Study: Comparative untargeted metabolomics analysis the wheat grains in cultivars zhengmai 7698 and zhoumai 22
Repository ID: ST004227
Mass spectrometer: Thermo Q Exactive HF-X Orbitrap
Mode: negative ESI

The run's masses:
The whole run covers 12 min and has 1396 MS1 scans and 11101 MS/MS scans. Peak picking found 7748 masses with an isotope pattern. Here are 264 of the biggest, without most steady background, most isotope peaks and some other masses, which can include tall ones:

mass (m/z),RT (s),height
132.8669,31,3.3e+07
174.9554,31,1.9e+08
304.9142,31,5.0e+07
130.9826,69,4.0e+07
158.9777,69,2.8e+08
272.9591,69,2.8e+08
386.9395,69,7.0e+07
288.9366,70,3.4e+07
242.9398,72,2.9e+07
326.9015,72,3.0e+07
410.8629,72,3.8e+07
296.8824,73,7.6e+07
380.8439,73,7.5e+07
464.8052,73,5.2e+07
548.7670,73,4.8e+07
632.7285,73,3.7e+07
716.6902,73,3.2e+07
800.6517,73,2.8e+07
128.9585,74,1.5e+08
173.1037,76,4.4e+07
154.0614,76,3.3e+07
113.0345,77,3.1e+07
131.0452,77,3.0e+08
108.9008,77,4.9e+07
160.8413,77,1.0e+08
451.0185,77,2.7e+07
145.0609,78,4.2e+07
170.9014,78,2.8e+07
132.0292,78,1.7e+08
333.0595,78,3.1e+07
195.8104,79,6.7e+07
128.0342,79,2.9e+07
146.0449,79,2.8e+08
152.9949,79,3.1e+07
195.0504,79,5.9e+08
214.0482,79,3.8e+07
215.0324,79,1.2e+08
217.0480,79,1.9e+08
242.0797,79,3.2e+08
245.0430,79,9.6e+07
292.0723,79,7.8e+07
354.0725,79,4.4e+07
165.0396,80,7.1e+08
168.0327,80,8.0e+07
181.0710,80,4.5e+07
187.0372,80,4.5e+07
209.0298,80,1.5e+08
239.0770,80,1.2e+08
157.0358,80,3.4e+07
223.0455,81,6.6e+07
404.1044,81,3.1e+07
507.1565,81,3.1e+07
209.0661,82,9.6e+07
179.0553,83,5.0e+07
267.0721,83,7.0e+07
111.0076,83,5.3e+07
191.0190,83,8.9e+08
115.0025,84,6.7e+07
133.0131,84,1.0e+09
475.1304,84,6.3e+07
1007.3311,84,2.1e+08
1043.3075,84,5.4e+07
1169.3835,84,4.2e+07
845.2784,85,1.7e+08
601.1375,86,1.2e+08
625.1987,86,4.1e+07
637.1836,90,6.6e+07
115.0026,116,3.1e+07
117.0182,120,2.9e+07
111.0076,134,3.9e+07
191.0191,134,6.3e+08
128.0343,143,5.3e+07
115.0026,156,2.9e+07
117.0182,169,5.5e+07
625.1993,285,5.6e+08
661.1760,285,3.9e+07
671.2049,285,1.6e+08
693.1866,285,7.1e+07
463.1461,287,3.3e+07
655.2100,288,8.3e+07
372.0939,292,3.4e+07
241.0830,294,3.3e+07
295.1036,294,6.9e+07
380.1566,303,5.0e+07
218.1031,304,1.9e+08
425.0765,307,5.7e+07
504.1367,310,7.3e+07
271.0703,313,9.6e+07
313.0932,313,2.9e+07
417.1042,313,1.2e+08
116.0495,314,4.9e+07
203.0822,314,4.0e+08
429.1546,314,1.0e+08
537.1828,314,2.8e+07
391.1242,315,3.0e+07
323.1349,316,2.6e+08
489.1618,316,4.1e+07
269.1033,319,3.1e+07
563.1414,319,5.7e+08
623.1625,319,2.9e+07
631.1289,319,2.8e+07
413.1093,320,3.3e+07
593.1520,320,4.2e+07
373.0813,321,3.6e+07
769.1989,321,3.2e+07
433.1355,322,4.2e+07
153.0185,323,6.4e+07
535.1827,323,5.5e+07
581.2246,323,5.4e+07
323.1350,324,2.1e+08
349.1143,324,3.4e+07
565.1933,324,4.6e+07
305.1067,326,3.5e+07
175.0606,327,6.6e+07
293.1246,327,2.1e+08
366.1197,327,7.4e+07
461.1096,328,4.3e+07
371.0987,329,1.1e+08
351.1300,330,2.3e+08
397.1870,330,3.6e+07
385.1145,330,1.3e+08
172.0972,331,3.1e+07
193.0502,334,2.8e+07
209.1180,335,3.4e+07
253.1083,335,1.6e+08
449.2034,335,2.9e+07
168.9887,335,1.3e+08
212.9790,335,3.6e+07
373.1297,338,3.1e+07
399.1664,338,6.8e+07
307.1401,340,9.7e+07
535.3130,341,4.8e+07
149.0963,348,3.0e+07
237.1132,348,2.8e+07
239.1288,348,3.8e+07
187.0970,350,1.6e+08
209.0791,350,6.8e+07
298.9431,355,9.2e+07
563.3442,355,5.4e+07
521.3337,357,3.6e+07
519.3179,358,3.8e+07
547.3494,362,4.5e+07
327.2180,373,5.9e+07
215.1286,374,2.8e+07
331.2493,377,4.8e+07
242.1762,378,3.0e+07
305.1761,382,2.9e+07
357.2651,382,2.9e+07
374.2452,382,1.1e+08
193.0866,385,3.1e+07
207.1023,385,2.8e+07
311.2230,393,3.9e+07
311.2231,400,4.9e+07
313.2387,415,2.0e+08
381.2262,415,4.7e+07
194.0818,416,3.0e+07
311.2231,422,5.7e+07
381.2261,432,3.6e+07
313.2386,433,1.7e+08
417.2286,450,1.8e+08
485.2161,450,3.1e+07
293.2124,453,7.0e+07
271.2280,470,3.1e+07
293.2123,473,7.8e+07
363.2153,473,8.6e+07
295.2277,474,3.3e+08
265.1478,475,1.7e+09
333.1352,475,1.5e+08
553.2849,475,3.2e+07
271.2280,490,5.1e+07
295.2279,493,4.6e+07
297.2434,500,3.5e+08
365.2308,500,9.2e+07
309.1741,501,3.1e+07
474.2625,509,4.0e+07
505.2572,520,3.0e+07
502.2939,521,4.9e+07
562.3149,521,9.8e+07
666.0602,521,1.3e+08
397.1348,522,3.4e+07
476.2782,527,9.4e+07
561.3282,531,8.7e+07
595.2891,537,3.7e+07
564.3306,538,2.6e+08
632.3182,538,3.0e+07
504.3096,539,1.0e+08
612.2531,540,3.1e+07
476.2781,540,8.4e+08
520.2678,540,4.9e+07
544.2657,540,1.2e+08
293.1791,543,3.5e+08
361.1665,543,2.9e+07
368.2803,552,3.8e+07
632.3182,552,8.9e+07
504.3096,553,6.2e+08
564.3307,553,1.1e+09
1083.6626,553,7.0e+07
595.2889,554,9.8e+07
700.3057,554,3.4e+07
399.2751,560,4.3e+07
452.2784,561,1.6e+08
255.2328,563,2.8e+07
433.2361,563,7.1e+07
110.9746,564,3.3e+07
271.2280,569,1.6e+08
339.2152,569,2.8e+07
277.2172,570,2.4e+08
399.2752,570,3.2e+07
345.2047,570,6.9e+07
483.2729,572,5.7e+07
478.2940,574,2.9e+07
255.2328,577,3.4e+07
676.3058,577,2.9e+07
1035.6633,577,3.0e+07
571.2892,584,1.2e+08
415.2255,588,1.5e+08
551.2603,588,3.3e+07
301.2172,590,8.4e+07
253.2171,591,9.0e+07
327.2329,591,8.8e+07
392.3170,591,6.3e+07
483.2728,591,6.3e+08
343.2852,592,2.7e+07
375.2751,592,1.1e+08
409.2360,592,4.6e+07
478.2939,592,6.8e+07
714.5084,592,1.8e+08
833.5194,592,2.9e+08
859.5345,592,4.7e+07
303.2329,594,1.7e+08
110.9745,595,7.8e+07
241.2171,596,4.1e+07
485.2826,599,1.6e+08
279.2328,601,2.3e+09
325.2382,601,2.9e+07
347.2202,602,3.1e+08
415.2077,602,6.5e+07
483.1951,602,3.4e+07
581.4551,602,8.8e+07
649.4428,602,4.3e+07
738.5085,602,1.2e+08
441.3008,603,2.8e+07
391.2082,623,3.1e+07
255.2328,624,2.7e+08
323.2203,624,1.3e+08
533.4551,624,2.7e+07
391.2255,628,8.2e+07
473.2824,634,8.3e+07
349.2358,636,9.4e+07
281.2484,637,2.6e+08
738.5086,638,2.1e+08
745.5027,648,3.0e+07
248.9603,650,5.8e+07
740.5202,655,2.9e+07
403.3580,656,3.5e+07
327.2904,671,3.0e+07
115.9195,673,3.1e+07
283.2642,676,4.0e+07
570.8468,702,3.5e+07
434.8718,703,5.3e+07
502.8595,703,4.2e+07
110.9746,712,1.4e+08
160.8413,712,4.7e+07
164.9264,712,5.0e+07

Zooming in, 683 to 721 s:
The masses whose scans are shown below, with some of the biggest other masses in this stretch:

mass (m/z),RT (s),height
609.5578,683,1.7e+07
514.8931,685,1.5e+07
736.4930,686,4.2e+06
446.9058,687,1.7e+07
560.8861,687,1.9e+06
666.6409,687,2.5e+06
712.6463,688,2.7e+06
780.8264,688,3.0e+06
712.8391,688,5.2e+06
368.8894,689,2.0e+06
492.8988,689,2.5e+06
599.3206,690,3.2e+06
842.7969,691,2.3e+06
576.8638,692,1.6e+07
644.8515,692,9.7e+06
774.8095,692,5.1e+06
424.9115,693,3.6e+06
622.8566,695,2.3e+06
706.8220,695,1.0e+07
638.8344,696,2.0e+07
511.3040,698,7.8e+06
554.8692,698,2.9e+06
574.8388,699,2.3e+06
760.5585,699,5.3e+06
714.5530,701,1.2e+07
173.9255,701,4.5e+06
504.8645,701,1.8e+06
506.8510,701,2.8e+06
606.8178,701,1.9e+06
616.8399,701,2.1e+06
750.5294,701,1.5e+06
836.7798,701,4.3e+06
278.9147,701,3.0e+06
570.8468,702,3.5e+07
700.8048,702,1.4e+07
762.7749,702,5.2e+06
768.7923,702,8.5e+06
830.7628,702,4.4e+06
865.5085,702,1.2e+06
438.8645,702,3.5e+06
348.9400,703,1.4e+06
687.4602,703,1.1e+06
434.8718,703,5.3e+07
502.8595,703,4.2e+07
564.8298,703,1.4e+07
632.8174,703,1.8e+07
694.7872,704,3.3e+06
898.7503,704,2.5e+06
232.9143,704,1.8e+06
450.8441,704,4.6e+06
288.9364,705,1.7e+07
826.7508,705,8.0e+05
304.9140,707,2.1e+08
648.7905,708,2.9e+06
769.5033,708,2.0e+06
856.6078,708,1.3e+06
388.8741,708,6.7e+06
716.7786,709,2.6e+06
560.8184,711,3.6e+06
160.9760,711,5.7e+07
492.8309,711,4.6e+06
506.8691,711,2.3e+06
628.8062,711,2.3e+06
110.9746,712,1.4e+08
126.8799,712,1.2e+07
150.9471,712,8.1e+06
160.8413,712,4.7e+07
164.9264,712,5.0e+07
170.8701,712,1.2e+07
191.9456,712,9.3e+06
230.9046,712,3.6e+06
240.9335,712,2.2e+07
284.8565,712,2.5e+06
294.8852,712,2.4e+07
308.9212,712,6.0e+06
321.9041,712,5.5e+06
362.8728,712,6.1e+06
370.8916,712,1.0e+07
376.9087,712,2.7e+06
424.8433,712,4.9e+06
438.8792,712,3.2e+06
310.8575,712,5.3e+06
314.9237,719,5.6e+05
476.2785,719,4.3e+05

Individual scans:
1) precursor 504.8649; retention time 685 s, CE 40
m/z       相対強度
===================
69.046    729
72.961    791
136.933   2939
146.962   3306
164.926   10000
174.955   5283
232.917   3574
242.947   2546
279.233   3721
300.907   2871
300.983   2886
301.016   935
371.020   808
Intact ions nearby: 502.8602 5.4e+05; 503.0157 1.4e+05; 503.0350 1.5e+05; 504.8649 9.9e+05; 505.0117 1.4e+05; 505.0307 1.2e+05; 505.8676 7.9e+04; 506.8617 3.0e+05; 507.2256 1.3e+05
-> Reads as inorganic or metal-containing ion. Confidence 0.80.

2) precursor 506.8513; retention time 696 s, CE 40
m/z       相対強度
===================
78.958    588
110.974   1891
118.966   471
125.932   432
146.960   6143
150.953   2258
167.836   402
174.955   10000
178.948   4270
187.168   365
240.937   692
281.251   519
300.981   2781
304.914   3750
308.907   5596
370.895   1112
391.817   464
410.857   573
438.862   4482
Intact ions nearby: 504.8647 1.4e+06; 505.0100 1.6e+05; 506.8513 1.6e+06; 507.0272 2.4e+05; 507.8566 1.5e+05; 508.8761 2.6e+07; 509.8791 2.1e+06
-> Reads as inorganic or metal-containing ion. Confidence 0.80.

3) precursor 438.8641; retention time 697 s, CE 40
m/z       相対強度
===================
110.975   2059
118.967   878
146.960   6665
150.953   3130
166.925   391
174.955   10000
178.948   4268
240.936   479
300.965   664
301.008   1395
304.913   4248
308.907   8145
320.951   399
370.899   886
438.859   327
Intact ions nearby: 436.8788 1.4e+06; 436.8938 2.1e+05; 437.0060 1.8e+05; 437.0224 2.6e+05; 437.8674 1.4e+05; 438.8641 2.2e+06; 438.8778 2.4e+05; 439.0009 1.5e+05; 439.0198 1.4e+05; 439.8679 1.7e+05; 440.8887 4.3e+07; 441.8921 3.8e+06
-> Reads as inorganic or metal-containing ion. Confidence 0.80.

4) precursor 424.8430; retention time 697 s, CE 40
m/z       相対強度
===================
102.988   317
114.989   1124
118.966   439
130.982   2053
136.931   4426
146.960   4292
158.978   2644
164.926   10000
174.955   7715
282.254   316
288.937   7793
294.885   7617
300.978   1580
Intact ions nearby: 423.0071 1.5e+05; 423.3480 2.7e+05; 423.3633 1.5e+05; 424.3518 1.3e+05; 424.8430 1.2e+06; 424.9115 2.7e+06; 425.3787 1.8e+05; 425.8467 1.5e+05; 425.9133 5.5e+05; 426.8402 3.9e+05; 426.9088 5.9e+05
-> Reads as inorganic or metal-containing ion. Confidence 0.80. The spectrum may be mixed.

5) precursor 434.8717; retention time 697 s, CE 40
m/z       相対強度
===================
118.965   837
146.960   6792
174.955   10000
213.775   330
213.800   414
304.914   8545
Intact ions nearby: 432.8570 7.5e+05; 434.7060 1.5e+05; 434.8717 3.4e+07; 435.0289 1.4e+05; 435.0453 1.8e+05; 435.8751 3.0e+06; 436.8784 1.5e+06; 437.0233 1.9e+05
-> Reads as inorganic or metal-containing ion. Confidence 0.80.

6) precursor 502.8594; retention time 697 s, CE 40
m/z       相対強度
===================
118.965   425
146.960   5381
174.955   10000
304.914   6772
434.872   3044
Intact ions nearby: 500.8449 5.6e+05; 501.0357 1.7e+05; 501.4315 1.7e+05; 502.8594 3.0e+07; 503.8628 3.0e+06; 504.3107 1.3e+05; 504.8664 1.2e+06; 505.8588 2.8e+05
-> Reads as inorganic or metal-containing ion. Confidence 0.80.

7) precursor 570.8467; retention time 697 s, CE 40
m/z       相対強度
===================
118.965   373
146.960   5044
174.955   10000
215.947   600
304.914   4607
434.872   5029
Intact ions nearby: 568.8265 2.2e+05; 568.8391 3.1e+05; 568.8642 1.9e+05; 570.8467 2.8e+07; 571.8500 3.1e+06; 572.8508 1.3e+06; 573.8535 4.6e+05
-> Reads as inorganic or metal-containing ion. Confidence 0.80.

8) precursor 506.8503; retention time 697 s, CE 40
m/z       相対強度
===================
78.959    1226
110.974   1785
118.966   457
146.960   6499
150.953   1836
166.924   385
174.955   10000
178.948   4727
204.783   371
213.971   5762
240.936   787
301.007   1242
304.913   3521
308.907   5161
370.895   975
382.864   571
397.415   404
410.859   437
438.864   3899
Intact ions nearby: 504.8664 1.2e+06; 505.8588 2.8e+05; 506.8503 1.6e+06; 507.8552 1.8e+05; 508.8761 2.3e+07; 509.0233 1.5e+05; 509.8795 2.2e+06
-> Reads as inorganic or metal-containing ion. Confidence 0.80.

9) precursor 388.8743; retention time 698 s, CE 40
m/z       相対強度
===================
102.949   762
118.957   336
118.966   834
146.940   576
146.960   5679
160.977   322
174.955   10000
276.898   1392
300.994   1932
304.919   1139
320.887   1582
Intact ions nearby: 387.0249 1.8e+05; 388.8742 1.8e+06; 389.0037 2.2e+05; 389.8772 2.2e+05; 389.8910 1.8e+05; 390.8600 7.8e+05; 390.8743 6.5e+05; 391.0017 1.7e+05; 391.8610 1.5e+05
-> Reads as inorganic or metal-containing ion. Confidence 0.80.

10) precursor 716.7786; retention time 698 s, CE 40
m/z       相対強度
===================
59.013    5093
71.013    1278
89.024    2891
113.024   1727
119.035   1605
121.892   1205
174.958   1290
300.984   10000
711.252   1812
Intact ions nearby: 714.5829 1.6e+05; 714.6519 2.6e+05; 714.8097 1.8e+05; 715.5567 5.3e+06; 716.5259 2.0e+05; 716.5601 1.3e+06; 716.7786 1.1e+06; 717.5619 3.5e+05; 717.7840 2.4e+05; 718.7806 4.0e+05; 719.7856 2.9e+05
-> No confident formula. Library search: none. The spectrum may be mixed.

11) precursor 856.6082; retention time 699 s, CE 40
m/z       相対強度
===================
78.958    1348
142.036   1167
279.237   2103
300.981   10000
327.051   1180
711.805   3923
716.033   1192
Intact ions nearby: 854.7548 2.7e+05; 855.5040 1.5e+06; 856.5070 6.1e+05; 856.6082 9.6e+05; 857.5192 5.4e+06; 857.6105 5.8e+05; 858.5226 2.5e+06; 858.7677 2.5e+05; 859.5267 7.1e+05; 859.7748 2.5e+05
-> Ion formula probably C47H87NO10P-.

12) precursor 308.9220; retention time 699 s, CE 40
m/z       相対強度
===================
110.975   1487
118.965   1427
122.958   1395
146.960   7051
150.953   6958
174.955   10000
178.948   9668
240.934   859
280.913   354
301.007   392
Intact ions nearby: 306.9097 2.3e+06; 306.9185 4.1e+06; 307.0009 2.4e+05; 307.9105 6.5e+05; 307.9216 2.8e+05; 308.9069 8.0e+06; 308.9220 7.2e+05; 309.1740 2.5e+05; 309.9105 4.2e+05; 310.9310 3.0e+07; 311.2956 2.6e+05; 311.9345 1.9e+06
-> Reads as inorganic or metal-containing ion. Confidence 0.80. The spectrum may be mixed.

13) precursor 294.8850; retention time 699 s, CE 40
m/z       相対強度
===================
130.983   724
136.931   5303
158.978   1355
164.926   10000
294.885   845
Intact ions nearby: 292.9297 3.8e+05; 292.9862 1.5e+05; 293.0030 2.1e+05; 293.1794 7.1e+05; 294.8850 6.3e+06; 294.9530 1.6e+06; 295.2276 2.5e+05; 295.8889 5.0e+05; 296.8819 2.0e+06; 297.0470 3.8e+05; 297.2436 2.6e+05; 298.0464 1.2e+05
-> Reads as inorganic or metal-containing ion. Confidence 0.80.

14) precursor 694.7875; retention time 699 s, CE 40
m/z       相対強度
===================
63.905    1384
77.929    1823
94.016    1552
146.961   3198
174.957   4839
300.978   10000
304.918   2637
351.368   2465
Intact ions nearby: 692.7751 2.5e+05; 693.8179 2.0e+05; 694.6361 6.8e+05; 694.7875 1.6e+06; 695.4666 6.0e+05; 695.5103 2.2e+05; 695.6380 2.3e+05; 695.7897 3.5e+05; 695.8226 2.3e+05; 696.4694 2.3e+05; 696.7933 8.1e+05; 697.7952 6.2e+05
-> Reads as inorganic or metal-containing ion. Confidence 0.80.

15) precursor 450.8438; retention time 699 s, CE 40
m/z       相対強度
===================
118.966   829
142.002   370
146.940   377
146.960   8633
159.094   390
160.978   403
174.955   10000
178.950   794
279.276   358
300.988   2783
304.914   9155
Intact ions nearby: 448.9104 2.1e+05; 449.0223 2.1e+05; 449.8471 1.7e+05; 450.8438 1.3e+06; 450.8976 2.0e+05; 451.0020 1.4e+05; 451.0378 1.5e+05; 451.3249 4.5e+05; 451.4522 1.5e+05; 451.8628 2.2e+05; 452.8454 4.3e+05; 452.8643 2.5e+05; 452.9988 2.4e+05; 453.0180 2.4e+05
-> Reads as inorganic or metal-containing ion. Confidence 0.80.

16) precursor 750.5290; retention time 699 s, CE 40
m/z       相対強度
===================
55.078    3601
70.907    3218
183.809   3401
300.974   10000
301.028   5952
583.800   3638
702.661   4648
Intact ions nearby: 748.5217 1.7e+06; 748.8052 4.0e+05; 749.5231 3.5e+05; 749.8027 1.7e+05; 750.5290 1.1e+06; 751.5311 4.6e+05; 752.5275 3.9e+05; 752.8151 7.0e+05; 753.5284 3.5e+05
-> Ion formula C39H77NO10P-; adduct and structure open. Much of the strong signal is not assigned to this ion.

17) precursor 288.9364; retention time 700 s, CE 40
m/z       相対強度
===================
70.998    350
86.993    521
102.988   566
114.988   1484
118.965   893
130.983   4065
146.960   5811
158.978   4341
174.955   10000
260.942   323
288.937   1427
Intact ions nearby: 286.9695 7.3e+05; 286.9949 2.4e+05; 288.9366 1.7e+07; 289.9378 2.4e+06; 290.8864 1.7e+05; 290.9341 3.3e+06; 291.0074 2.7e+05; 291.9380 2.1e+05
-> Reads as inorganic or metal-containing ion. Confidence 0.80.

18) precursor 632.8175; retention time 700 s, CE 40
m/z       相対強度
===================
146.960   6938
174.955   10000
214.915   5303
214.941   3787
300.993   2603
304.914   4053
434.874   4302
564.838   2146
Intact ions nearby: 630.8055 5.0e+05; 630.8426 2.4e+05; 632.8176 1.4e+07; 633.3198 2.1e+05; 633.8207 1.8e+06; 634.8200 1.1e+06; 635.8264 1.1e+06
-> Reads as inorganic or metal-containing ion. Confidence 0.80.

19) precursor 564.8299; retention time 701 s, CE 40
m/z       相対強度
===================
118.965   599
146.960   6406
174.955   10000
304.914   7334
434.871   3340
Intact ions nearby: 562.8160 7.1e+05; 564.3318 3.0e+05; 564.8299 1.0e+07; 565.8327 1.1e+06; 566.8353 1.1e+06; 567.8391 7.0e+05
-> Reads as inorganic or metal-containing ion. Confidence 0.80.

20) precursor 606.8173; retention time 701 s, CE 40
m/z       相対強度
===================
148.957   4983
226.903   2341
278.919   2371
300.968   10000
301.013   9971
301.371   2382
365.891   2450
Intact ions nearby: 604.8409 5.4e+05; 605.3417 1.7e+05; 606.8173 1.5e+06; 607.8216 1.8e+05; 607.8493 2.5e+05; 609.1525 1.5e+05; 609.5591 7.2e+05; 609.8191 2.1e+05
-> Reads as inorganic or metal-containing ion. A better scan would help confirm this. Confidence 0.78.

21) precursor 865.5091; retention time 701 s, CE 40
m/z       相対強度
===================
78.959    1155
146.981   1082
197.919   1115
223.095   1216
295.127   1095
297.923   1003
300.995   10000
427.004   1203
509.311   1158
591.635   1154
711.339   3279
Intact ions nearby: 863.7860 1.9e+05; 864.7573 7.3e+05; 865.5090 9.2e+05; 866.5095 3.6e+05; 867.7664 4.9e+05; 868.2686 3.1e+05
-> A weak lead: PI 33:2, C42H77O13P, [M+HCOO]-. This ion alone may not settle the call. Confidence 0.70.
Peak assignments:
m/z 78.959 O3P-
m/z 300.995 C7H10O11P-
m/z 509.311 C28H45O8-

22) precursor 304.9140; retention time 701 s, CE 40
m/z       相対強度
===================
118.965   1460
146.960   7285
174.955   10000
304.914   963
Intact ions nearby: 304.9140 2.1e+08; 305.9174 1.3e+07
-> Reads as inorganic or metal-containing ion. Confidence 0.80.

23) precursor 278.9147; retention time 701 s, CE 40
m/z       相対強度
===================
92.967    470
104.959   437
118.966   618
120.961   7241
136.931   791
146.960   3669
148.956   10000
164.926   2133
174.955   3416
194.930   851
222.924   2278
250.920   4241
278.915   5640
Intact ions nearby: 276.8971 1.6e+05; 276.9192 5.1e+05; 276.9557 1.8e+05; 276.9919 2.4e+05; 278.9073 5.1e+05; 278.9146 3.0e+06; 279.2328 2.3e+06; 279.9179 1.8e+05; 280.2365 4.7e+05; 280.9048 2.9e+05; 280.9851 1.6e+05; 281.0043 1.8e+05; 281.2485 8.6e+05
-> Reads as inorganic or metal-containing ion. Confidence 0.80.

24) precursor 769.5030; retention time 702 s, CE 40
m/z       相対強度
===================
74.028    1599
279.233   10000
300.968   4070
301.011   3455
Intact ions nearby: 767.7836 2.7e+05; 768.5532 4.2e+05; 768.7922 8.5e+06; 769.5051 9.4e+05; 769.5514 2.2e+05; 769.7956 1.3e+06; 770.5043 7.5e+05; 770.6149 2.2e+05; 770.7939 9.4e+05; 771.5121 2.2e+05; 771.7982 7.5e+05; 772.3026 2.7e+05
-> Ion formula probably C42H74O10P-. The spectrum may be mixed.

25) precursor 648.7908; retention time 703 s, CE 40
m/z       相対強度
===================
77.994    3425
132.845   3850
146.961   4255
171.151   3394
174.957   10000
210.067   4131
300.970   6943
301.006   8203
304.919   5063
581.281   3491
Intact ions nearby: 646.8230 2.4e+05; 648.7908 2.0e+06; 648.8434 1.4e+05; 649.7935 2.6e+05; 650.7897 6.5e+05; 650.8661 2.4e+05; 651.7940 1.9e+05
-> Reads as inorganic or metal-containing ion. A better scan would help confirm this. Confidence 0.78.

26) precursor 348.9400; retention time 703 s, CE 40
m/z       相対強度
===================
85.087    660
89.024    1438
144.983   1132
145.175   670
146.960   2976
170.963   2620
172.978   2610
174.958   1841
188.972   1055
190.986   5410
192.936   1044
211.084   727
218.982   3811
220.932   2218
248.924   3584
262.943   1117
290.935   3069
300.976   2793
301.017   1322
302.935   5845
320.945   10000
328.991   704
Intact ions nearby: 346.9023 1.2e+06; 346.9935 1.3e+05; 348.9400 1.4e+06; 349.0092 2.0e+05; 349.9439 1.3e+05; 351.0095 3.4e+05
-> Reads as inorganic or metal-containing ion. Confidence 0.80.

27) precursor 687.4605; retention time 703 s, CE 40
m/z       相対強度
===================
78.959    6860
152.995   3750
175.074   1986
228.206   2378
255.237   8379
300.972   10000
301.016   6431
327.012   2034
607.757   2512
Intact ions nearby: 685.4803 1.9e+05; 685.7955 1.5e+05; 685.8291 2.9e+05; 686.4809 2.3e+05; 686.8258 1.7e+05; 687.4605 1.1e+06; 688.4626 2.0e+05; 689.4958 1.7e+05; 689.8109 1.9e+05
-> Ion formula probably C37H68O9P-. Much of the strong signal is not assigned to this ion.

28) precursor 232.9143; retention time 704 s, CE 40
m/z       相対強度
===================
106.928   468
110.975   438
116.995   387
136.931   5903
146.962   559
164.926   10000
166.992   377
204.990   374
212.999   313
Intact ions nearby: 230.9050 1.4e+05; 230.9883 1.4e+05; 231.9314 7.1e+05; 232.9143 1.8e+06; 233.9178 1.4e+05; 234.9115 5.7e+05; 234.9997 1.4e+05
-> Reads as inorganic or metal-containing ion. Confidence 0.80.

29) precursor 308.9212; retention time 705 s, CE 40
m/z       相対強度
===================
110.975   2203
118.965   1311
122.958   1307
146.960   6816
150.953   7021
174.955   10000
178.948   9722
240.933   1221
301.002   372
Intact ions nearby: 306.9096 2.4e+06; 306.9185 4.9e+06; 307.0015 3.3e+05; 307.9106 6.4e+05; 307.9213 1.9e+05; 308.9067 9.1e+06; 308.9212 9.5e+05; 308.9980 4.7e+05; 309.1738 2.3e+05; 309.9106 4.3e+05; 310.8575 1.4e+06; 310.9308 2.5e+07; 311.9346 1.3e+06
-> Reads as inorganic or metal-containing ion. Confidence 0.80. The spectrum may be mixed.

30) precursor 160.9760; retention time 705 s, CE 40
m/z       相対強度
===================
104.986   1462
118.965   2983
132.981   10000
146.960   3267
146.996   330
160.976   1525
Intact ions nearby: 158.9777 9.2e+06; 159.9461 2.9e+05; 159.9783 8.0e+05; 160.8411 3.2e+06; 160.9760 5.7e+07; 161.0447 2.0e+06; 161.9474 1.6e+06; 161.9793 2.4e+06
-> Neutral losses: CO to 132.981, C2H2O to 118.965. No confident formula. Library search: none.

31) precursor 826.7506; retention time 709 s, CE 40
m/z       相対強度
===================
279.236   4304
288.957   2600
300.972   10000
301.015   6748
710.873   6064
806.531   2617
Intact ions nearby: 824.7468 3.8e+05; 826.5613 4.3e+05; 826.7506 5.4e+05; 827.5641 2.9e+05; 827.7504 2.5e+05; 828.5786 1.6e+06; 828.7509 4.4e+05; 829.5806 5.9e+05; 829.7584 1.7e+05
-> Ion formula probably C50H100NO7-. Much of the strong signal is not assigned to this ion.

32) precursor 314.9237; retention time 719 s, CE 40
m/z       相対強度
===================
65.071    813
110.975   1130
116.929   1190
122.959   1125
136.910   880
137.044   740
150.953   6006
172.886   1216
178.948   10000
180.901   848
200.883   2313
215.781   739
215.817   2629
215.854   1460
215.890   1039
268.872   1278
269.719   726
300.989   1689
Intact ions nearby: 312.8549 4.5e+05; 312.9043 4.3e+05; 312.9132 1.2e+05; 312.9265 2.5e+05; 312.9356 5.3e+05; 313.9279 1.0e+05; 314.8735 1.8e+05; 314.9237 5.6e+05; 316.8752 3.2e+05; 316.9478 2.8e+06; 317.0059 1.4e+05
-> Reads as inorganic or metal-containing ion. Confidence 0.80.

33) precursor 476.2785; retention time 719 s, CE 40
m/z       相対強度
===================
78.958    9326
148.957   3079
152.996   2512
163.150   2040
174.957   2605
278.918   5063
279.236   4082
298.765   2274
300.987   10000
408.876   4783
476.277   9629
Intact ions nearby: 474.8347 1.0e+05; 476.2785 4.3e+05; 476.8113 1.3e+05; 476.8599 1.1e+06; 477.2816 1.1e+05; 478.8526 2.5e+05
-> Ion formula probably C23H43NO7P-. Much of the strong signal is not assigned to this ion. The spectrum may be mixed.

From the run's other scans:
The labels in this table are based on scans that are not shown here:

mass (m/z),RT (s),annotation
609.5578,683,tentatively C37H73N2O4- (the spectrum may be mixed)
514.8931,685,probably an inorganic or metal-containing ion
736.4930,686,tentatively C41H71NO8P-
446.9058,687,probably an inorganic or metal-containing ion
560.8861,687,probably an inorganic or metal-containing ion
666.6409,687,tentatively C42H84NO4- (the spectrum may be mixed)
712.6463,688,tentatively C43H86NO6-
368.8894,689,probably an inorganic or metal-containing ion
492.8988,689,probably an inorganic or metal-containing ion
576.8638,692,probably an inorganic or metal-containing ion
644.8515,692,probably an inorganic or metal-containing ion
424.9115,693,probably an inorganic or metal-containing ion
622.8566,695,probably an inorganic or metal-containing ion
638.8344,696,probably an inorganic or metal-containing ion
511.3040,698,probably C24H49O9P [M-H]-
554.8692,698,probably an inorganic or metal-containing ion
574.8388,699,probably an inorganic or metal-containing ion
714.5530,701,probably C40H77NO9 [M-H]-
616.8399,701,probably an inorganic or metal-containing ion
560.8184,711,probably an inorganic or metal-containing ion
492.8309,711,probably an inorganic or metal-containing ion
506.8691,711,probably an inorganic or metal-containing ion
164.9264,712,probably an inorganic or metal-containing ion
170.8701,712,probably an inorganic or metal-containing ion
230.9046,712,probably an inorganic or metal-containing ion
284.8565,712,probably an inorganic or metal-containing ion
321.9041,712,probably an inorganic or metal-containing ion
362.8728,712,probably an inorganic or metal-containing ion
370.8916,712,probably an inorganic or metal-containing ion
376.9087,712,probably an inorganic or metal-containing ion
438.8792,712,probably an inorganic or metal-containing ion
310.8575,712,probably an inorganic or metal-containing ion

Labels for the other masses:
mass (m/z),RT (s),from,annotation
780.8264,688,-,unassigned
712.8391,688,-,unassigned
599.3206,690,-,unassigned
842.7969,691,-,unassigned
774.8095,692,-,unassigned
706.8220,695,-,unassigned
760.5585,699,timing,probably [M+HCOO]- of the molecule that gives 714.5530 (C40H77NO9)
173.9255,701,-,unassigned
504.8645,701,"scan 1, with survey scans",probably an isotope peak of 502.8595
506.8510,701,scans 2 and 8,probably an inorganic or metal-containing ion
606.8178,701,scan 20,probably an inorganic or metal-containing ion
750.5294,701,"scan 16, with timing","probably C39H77NO10P- (the spectrum may be mixed), though it may just be [M+Cl]- of the molecule that gives 714.5530 (C40H77NO9)"
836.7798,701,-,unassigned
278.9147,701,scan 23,probably an inorganic or metal-containing ion
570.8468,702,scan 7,probably an inorganic or metal-containing ion
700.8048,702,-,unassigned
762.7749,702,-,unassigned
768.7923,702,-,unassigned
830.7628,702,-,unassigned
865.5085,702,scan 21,"tentatively PI 33:2, C42H77O13P [M+HCOO]-"
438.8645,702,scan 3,probably an inorganic or metal-containing ion
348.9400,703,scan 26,probably an inorganic or metal-containing ion
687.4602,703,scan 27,tentatively C37H68O9P- (the spectrum may be mixed)
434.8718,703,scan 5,probably an inorganic or metal-containing ion
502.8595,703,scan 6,probably an inorganic or metal-containing ion
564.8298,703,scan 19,probably an inorganic or metal-containing ion
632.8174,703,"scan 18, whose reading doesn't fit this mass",unassigned
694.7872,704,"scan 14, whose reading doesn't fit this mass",unassigned
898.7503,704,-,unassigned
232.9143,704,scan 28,probably an inorganic or metal-containing ion
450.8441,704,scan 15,probably an inorganic or metal-containing ion
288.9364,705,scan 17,probably an inorganic or metal-containing ion
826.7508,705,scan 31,tentatively C50H100NO7- (the spectrum may be mixed)
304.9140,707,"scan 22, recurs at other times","probably an inorganic or metal-containing ion (perhaps background, or a peak's tail)"
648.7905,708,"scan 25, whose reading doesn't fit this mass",unassigned
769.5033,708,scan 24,tentatively C42H74O10P- (the spectrum may be mixed)
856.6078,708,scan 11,tentatively C47H87NO10P-
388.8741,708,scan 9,probably an inorganic or metal-containing ion
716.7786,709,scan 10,unassigned
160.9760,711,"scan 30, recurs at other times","unassigned (perhaps background, or a peak's tail)"
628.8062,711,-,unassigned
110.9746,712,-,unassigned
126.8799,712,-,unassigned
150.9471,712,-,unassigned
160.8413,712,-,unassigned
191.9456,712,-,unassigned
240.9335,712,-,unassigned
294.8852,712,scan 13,probably an inorganic or metal-containing ion
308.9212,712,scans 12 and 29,probably an inorganic or metal-containing ion
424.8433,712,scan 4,probably an inorganic or metal-containing ion
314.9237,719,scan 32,probably an inorganic or metal-containing ion
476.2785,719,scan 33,tentatively C23H43NO7P- (the spectrum may be mixed)

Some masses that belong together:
- At 701 s, 2 masses probably come from one molecule, C40H77NO9: 714.5530 [M-H]- and 760.5585 [M+HCOO]-.